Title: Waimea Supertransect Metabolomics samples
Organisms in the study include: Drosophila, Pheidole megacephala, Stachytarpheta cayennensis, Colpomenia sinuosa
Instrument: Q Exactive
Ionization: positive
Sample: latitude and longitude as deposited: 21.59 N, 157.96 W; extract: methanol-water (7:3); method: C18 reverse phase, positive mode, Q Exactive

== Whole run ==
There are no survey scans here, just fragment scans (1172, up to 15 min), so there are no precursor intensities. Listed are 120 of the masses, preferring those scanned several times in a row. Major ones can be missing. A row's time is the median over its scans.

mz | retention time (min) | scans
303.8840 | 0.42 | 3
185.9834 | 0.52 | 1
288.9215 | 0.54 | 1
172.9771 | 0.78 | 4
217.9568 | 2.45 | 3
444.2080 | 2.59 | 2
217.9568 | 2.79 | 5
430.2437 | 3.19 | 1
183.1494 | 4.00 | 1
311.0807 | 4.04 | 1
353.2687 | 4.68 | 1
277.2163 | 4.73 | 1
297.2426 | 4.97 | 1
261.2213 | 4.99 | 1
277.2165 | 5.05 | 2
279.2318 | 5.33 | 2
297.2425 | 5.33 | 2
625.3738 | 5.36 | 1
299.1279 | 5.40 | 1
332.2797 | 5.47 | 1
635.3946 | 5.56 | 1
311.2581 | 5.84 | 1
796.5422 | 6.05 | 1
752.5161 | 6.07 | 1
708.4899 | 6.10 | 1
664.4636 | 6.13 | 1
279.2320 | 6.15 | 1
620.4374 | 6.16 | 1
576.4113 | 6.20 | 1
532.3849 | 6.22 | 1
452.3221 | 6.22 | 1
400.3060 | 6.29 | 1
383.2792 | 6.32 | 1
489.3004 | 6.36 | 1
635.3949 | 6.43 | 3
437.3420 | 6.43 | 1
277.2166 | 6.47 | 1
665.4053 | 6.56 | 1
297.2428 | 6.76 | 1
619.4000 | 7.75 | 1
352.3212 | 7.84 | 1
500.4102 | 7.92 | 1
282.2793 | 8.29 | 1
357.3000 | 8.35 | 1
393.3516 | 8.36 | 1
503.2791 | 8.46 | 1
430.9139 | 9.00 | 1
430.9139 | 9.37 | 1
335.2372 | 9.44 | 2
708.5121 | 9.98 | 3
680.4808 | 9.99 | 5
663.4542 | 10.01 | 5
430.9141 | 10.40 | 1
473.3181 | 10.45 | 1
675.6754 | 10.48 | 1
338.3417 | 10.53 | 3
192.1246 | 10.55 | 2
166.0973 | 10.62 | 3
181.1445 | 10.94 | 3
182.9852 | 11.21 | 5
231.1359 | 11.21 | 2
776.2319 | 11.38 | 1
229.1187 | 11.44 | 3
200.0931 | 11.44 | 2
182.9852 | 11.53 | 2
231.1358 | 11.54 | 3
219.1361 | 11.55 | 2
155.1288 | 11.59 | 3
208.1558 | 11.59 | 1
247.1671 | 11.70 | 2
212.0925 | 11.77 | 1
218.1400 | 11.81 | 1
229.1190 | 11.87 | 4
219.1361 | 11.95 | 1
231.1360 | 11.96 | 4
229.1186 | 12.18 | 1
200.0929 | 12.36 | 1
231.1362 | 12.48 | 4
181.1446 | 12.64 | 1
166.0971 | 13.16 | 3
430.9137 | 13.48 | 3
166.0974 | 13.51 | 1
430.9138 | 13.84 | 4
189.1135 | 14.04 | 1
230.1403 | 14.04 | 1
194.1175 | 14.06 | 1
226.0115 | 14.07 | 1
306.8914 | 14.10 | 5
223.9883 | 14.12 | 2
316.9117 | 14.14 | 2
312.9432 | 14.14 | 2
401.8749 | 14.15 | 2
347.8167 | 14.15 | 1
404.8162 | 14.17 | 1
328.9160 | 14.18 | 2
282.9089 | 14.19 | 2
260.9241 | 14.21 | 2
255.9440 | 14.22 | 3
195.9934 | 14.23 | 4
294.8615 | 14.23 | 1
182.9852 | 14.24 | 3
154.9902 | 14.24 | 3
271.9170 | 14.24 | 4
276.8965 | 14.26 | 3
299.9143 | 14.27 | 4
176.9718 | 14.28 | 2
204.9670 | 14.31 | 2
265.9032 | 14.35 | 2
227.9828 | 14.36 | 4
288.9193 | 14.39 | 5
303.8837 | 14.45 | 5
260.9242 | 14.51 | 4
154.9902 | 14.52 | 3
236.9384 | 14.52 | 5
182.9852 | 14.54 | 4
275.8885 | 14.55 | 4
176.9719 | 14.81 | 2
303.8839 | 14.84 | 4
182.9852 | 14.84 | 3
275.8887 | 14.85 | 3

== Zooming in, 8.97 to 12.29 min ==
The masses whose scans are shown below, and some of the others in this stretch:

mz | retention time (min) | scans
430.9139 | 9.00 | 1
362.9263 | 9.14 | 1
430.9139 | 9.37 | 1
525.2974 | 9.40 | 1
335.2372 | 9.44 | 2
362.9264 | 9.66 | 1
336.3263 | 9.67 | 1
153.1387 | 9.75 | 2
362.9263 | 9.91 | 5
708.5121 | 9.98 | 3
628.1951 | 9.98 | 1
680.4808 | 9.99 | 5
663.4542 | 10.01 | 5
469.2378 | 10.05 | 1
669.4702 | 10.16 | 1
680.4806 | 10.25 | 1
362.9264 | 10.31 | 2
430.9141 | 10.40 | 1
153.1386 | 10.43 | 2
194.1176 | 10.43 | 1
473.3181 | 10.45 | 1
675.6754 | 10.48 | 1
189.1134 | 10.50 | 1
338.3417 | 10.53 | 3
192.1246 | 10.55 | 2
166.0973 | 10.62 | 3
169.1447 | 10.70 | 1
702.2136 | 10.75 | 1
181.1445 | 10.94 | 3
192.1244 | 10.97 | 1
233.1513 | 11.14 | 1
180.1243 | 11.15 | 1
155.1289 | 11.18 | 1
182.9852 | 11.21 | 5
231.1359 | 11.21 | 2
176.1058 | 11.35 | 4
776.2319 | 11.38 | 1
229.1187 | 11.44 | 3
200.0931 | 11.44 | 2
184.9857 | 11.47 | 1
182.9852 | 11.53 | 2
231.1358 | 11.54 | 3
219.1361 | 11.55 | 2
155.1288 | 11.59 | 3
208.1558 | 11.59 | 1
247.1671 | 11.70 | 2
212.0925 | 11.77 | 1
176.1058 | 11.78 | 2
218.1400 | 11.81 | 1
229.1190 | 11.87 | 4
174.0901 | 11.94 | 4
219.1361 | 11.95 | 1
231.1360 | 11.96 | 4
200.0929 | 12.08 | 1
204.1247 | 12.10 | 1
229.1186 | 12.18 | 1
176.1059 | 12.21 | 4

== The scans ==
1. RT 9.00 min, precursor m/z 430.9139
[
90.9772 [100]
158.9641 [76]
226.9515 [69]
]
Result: Likely salt cluster ion. Estimated probability 0.84.

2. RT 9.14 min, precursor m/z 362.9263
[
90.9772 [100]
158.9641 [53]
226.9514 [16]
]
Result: Likely salt cluster ion. Estimated probability 0.94.

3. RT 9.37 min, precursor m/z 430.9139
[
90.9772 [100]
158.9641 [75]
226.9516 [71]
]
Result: Likely salt cluster ion. Estimated probability 0.84.

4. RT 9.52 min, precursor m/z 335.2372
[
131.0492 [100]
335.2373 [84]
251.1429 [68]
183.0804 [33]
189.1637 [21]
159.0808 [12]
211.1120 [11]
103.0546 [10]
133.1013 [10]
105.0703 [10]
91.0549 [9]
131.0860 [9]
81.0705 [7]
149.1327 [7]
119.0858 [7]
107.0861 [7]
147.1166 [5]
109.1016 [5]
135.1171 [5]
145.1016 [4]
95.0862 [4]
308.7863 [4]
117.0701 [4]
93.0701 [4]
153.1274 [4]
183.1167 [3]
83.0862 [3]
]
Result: The ion is best explained as C24H31O+.
Peak formulas, by exact mass:
335.2373 = C24H31O+ (precursor)
251.1429 = C18H19O+
211.1120 = C15H15O+
189.1637 = C14H21+
183.0804 = C13H11O+
159.0808 = C11H11O+
149.1327 = C11H17+
147.1166 = C11H15+
145.1016 = C11H13+
135.1171 = C10H15+
133.1013 = C10H13+
131.0860 = C10H11+
131.0492 = C9H7O+
119.0858 = C9H11+
109.1016 = C8H13+
107.0861 = C8H11+
105.0703 = C8H9+
103.0546 = C8H7+
95.0862 = C7H11+
91.0549 = C7H7+
81.0705 = C6H9+

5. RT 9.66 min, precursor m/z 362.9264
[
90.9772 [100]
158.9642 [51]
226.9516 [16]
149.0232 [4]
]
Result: Likely salt cluster ion. Estimated probability 0.94.

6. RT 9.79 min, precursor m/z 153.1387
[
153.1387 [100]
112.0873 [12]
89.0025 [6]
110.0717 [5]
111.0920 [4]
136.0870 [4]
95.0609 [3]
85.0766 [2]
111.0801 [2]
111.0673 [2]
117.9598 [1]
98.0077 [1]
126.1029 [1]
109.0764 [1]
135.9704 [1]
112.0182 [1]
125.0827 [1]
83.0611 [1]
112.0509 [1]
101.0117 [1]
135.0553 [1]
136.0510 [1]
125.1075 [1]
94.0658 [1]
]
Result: Ion formula probably C9H17N2+. This spectrum alone may not be enough to confirm it.

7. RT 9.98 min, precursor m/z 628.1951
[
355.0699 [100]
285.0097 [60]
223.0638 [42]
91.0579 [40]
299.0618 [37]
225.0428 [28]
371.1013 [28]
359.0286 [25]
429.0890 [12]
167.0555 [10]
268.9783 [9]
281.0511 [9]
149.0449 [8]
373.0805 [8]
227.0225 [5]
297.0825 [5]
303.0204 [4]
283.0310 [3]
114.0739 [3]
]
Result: Likely siloxane background ion. Estimated probability 0.95.

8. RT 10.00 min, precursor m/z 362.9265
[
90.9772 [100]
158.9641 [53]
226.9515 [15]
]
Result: Likely salt cluster ion. Estimated probability 0.94.

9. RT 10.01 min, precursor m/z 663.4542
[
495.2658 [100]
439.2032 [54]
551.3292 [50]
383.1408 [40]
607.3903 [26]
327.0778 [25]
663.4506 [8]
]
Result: Tris(2,4-di-tert-butylphenyl)phosphate, C42H63O4P, [M+H]+, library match (level 2). SMILES CC(C)(C)c1ccc(OP(=O)(Oc2ccc(C(C)(C)C)cc2C(C)(C)C)Oc2ccc(C(C)(C)C)cc2C(C)(C)C)c(C(C)(C)C)c1.
Peak formulas, by exact mass:
663.4506 = C42H64O4P+ (precursor)
607.3903 = C38H56O4P+
551.3292 = C34H48O4P+
495.2658 = C30H40O4P+
439.2032 = C26H32O4P+
383.1408 = C22H24O4P+

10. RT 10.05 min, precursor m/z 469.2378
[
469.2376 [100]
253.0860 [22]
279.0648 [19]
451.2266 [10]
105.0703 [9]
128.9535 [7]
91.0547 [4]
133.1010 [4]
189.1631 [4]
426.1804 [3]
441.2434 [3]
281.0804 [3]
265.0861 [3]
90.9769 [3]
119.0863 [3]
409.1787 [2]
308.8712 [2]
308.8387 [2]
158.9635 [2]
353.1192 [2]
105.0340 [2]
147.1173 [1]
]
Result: Formula only (level 4): ion C31H33O4+; adduct uncertain.
Peak formulas, by exact mass:
469.2376 = C31H33O4+ (precursor)
451.2266 = C31H31O3+
441.2434 = C30H33O3+
353.1192 = C24H17O3+
281.0804 = C17H13O4+
279.0648 = C17H11O4+
265.0861 = C17H13O3+
253.0860 = C16H13O3+
147.1173 = C11H15+
133.1010 = C10H13+
119.0863 = C9H11+
105.0703 = C8H9+
105.0340 = C7H5O+
91.0547 = C7H7+

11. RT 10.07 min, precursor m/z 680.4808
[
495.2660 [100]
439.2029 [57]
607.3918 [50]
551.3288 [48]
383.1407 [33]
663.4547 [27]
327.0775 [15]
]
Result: Comes out with scan 9, and the two masses fit one molecule, C42H63O4P, as [M+H]+ there and [M+NH4]+ here. [M+NH4]+ of C42H63O4P, probably Tris(2,4-di-tert-butylphenyl)phosphate, CC(C)(C)c1ccc(OP(=O)(Oc2ccc(C(C)(C)C)cc2C(C)(C)C)Oc2ccc(C(C)(C)C)cc2C(C)(C)C)c(C(C)(C)C)c1. Estimated probability 0.84.
Peak formulas, by exact mass:
663.4547 = C42H64O4P+
607.3918 = C38H56O4P+
551.3288 = C34H48O4P+
495.2660 = C30H40O4P+
439.2029 = C26H32O4P+
383.1407 = C22H24O4P+
Possible structures for C42H63O4P [M+NH4]+ (probability):
Tris(2,4-di-tert-butylphenyl)phosphate, CC(C)(C)c1ccc(OP(=O)(Oc2ccc(C(C)(C)C)cc2C(C)(C)C)Oc2ccc(C(C)(C)C)cc2C(C)(C)C)c(C(C)(C)C)c1, p=0.84
none of these, p=0.16

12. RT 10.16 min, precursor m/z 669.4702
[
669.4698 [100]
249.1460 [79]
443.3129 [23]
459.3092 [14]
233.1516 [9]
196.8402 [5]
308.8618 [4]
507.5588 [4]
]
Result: Tentative formulas, best first: C39H66NaO7+, score 0.41.

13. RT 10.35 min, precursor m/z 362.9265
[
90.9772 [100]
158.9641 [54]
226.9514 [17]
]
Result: Likely salt cluster ion. Estimated probability 0.94.

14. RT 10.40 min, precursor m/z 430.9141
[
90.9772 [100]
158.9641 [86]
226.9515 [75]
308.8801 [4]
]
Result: Likely salt cluster ion. Estimated probability 0.84.

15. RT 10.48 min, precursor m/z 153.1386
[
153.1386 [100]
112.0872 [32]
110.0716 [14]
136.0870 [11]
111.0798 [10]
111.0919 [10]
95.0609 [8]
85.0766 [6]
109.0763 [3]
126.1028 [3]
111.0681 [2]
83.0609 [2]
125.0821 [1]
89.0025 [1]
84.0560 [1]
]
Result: The ion is C9H17N2+. A better scan would help confirm this.

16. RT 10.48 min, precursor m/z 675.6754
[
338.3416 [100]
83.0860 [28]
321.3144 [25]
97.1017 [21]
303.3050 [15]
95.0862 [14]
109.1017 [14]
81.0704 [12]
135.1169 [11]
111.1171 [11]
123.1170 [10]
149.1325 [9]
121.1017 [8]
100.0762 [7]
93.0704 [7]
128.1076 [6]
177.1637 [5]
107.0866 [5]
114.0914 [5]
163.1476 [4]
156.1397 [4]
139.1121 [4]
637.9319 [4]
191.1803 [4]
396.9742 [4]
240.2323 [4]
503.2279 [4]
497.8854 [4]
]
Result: The ion is C44H87N2O2+. Estimated probability 0.99. Likely class: Fatty Acyls.
Peak formulas, by exact mass:
338.3416 = C22H44NO+
303.3050 = C22H39+
177.1637 = C13H21+
163.1476 = C12H19+
156.1397 = C9H18NO+
149.1325 = C11H17+
139.1121 = C9H15O+
135.1169 = C10H15+
128.1076 = C7H14NO+
123.1170 = C9H15+
121.1017 = C9H13+
114.0914 = C6H12NO+
111.1171 = C8H15+
109.1017 = C8H13+
107.0866 = C8H11+
100.0762 = C5H10NO+
97.1017 = C7H13+
95.0862 = C7H11+
93.0704 = C7H9+
83.0860 = C6H11+
81.0704 = C6H9+

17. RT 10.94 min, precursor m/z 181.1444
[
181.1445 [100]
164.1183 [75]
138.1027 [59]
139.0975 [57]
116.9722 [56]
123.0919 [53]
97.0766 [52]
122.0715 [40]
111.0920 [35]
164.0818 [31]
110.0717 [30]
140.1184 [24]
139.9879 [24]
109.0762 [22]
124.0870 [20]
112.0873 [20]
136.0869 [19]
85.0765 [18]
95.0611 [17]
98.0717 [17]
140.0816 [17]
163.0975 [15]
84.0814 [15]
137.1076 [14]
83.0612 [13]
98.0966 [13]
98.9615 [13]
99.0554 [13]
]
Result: Ion formula probably C9H17N4+. Estimated probability 0.88.
Peak formulas, by exact mass:
181.1445 = C9H17N4+ (precursor)
164.1183 = C9H14N3+
140.1184 = C7H14N3+
139.0975 = C6H11N4+
138.1027 = C7H12N3+
137.1076 = C8H13N2+
136.0869 = C7H10N3+
124.0870 = C6H10N3+
123.0919 = C7H11N2+
122.0715 = C6H8N3+
112.0873 = C5H10N3+
111.0920 = C6H11N2+
110.0717 = C5H8N3+
109.0762 = C6H9N2+
98.0966 = C6H12N+
98.0717 = C4H8N3+
97.0766 = C5H9N2+
95.0611 = C5H7N2+
85.0765 = C4H9N2+
84.0814 = C5H10N+
83.0612 = C4H7N2+

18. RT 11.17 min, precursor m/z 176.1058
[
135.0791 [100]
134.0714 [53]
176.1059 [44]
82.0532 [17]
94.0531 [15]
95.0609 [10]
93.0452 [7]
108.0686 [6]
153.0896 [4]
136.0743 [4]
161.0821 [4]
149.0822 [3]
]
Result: Fragments with one fitting formula: 134.0714 C7H8N3+.

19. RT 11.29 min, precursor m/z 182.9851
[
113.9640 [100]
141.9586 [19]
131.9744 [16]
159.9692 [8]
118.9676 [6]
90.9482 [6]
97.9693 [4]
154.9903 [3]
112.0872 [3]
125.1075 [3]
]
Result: Probably not a sample metabolite as such: iron adduct ion, FeC5H7N2O2+. A better scan would help confirm this. Estimated probability 0.91.

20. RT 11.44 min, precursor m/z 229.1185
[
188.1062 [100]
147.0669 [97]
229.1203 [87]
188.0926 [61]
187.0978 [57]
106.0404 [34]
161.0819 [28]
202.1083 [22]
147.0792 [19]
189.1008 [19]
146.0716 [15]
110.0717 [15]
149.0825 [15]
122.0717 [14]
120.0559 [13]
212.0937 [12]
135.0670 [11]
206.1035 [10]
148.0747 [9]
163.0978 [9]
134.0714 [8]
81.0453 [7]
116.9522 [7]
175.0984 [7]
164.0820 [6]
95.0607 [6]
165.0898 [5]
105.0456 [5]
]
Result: Ion formula probably C11H13N6+. Estimated probability 0.57.
Peak formulas, by exact mass:
229.1203 = C11H13N6+ (precursor)
212.0937 = C11H10N5+
202.1083 = C10H12N5+
188.1062 = C10H12N4+•
188.0926 = C9H10N5+
187.0978 = C10H11N4+
175.0984 = C9H11N4+
163.0978 = C8H11N4+
161.0819 = C8H9N4+
149.0825 = C7H9N4+
147.0792 = C8H9N3+•
147.0669 = C7H7N4+
146.0716 = C8H8N3+
135.0670 = C6H7N4+
134.0714 = C7H8N3+
122.0717 = C6H8N3+
120.0559 = C6H6N3+
110.0717 = C5H8N3+
106.0404 = C5H4N3+
105.0456 = C6H5N2+
95.0607 = C5H7N2+
81.0453 = C4H5N2+

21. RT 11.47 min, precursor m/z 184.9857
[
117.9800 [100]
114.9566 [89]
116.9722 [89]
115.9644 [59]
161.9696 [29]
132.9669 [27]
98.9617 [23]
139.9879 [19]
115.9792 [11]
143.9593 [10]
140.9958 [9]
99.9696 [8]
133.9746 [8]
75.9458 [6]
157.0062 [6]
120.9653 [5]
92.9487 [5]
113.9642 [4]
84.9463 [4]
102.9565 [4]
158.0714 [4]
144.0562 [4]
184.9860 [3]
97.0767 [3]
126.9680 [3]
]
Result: Likely inorganic or metal-containing ion. Estimated probability 0.80.

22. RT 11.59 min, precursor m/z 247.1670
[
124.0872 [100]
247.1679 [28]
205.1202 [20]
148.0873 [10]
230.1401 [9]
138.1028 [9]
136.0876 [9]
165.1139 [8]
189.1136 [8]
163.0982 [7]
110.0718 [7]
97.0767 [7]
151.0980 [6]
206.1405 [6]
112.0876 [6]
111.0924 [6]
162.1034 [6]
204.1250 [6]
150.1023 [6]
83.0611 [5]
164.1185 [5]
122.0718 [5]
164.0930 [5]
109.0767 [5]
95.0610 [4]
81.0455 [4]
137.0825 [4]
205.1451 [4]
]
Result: Ion formula probably C12H19N6+. Estimated probability 0.84.
Peak formulas, by exact mass:
247.1679 = C12H19N6+ (precursor)
230.1401 = C12H16N5+
206.1405 = C10H16N5+
205.1202 = C9H13N6+
204.1250 = C10H14N5+
189.1136 = C10H13N4+
165.1139 = C8H13N4+
164.1185 = C9H14N3+
164.0930 = C7H10N5+
163.0982 = C8H11N4+
162.1034 = C9H12N3+
151.0980 = C7H11N4+
150.1023 = C8H12N3+
148.0873 = C8H10N3+
138.1028 = C7H12N3+
136.0876 = C7H10N3+
124.0872 = C6H10N3+
122.0718 = C6H8N3+
112.0876 = C5H10N3+
111.0924 = C6H11N2+
110.0718 = C5H8N3+
109.0767 = C6H9N2+
97.0767 = C5H9N2+
83.0611 = C4H7N2+

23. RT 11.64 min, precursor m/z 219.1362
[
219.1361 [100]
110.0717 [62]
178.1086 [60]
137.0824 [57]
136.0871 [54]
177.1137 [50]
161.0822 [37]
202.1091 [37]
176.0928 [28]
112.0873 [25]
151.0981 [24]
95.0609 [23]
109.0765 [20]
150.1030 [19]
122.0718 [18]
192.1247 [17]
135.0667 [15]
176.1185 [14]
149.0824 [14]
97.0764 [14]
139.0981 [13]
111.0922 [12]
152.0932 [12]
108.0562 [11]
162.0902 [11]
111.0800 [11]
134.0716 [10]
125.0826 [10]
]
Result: Ion formula probably C10H15N6+. Estimated probability 0.74.
Peak formulas, by exact mass:
219.1361 = C10H15N6+ (precursor)
202.1091 = C10H12N5+
192.1247 = C9H14N5+
178.1086 = C8H12N5+
176.0928 = C8H10N5+
162.0902 = C8H10N4+•
161.0822 = C8H9N4+
152.0932 = C6H10N5+
151.0981 = C7H11N4+
150.1030 = C8H12N3+
149.0824 = C7H9N4+
139.0981 = C6H11N4+
137.0824 = C6H9N4+
136.0871 = C7H10N3+
135.0667 = C6H7N4+
134.0716 = C7H8N3+
125.0826 = C5H9N4+
122.0718 = C6H8N3+
112.0873 = C5H10N3+
111.0922 = C6H11N2+
110.0717 = C5H8N3+
109.0765 = C6H9N2+
108.0562 = C5H6N3+
97.0764 = C5H9N2+
95.0609 = C5H7N2+

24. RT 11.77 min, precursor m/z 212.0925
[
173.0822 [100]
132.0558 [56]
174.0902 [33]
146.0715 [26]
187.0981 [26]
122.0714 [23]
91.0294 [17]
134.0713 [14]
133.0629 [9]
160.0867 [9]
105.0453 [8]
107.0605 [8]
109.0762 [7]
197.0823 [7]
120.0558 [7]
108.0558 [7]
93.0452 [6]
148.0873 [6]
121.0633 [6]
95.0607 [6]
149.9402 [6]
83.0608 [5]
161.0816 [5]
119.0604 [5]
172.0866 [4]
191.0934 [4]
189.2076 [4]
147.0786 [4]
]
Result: Fragments with one fitting formula: 160.0867 C9H10N3+, 148.0873 C8H10N3+, 146.0715 C8H8N3+, 134.0713 C7H8N3+, 132.0558 C7H6N3+, 122.0714 C6H8N3+, 120.0558 C6H6N3+, 109.0762 C6H9N2+, 108.0558 C5H6N3+, 107.0605 C6H7N2+, 105.0453 C6H5N2+, 95.0607 C5H7N2+, 93.0452 C5H5N2+, 91.0294 C5H3N2+, 83.0608 C4H7N2+. Tentative formulas, best first: C11H10N5+, score 0.09.

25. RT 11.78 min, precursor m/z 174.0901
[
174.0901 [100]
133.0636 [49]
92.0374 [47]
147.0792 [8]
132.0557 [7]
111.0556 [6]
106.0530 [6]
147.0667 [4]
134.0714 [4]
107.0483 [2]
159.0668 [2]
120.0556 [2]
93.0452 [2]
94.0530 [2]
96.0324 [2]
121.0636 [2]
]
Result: Neutral losses: HCN to 147.0792. Fragments with one fitting formula: 147.0667 C7H7N4+, 134.0714 C7H8N3+, 132.0557 C7H6N3+.

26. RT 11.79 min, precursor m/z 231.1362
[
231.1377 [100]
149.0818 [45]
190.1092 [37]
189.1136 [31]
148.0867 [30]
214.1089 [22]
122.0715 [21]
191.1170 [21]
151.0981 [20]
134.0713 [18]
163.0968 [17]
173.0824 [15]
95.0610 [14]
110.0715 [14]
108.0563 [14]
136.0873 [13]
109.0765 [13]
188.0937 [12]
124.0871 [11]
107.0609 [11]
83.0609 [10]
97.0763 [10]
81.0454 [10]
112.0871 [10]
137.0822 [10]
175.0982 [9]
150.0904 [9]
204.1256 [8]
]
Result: Neutral losses: NH3 to 214.1089, HCN to 204.1256. Fragments with one fitting formula: 151.0981 C7H11N4+, 148.0867 C8H10N3+, 137.0822 C6H9N4+, 136.0873 C7H10N3+, 134.0713 C7H8N3+, 124.0871 C6H10N3+, 122.0715 C6H8N3+, 112.0871 C5H10N3+, 110.0715 C5H8N3+, 109.0765 C6H9N2+, 97.0763 C5H9N2+, 95.0610 C5H7N2+, 83.0609 C4H7N2+, 81.0454 C4H5N2+. Possible markers: 110.0715 (histidine immonium).

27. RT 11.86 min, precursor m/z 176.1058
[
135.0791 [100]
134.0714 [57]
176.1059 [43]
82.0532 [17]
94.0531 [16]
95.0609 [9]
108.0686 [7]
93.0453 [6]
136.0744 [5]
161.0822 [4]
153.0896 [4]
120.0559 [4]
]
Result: Fragments with one fitting formula: 134.0714 C7H8N3+.

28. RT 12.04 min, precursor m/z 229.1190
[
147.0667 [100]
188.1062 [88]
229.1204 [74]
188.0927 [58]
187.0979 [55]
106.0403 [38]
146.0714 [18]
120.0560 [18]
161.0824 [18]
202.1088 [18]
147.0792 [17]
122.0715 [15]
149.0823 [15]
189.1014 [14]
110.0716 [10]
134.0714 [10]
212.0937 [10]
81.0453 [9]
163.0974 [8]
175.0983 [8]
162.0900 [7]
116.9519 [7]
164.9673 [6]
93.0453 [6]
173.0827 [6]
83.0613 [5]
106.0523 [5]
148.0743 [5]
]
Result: Ion formula probably C11H13N6+. Estimated probability 0.57.
Peak formulas, by exact mass:
229.1204 = C11H13N6+ (precursor)
212.0937 = C11H10N5+
202.1088 = C10H12N5+
188.1062 = C10H12N4+•
188.0927 = C9H10N5+
187.0979 = C10H11N4+
175.0983 = C9H11N4+
173.0827 = C9H9N4+
163.0974 = C8H11N4+
161.0824 = C8H9N4+
149.0823 = C7H9N4+
147.0792 = C8H9N3+•
147.0667 = C7H7N4+
146.0714 = C8H8N3+
134.0714 = C7H8N3+
122.0715 = C6H8N3+
120.0560 = C6H6N3+
110.0716 = C5H8N3+
106.0403 = C5H4N3+
93.0453 = C5H5N2+
83.0613 = C4H7N2+
81.0453 = C4H5N2+

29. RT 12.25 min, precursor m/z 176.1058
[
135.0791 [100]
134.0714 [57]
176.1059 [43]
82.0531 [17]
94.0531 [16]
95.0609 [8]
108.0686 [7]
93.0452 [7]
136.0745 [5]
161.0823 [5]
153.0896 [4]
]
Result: Fragments with one fitting formula: 134.0714 C7H8N3+.

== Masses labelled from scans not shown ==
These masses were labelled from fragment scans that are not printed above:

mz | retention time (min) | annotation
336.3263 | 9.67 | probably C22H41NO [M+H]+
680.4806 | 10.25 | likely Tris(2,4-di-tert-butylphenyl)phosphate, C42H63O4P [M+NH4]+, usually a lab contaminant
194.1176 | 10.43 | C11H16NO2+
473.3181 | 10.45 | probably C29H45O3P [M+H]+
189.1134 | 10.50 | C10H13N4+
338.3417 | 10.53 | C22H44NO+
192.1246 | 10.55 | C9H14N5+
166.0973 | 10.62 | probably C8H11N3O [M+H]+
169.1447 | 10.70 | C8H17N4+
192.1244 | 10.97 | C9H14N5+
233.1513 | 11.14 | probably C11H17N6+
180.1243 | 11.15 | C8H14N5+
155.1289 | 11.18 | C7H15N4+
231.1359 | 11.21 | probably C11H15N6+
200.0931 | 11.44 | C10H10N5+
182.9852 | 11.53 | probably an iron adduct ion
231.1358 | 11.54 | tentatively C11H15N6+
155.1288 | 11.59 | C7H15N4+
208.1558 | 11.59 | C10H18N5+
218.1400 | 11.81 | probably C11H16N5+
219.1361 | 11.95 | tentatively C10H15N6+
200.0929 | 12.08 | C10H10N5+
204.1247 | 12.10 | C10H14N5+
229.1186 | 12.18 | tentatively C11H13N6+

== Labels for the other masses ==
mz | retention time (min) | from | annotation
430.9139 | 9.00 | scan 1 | probably a salt cluster ion
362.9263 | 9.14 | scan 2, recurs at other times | probably a salt cluster ion (perhaps background, or a peak's tail)
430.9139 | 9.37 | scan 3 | probably a salt cluster ion
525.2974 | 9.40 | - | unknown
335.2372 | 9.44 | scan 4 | C24H31O+
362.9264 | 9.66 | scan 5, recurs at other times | probably a salt cluster ion (perhaps background, or a peak's tail)
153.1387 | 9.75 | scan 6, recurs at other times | tentatively C9H17N2+ (perhaps background, or a peak's tail)
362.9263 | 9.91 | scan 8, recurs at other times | probably a salt cluster ion (perhaps background, or a peak's tail)
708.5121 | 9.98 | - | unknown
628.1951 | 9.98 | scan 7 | probably a siloxane background ion
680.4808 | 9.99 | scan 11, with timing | probably [M+NH4]+ of the molecule that gives 663.4542 (putatively Tris(2,4-di-tert-butylphenyl)phosphate), usually a lab contaminant
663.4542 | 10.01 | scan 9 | putatively Tris(2,4-di-tert-butylphenyl)phosphate, C42H63O4P [M+H]+, usually a lab contaminant
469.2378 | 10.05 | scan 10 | C31H33O4+
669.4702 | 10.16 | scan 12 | unknown
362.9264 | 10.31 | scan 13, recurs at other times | probably a salt cluster ion (perhaps background, or a peak's tail)
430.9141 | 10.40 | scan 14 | probably a salt cluster ion
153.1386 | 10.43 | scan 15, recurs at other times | probably C9H17N2+ (perhaps background, or a peak's tail)
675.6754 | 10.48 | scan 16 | C44H87N2O2+
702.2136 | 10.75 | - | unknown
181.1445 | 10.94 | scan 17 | tentatively C9H17N4+
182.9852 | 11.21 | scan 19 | probably an iron adduct ion
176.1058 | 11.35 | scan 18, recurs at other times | unknown (perhaps background, or a peak's tail)
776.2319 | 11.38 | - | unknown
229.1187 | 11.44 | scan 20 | tentatively C11H13N6+
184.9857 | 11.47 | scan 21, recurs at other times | probably an inorganic or metal-containing ion (perhaps background, or a peak's tail)
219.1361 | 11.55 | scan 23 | tentatively C10H15N6+
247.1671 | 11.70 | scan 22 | tentatively C12H19N6+
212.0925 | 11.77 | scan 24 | unknown
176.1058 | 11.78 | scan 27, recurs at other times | unknown (perhaps background, or a peak's tail)
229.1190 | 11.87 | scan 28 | tentatively C11H13N6+
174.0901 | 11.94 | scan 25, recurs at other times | unknown (perhaps background, or a peak's tail)
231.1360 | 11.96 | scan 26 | unknown
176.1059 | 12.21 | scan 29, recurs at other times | unknown (perhaps background, or a peak's tail)

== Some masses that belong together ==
- At 10.01 min, 2 masses probably come from one molecule, putatively Tris(2,4-di-tert-butylphenyl)phosphate (C42H63O4P), usually a lab contaminant: 663.4542 [M+H]+ and 680.4808 [M+NH4]+.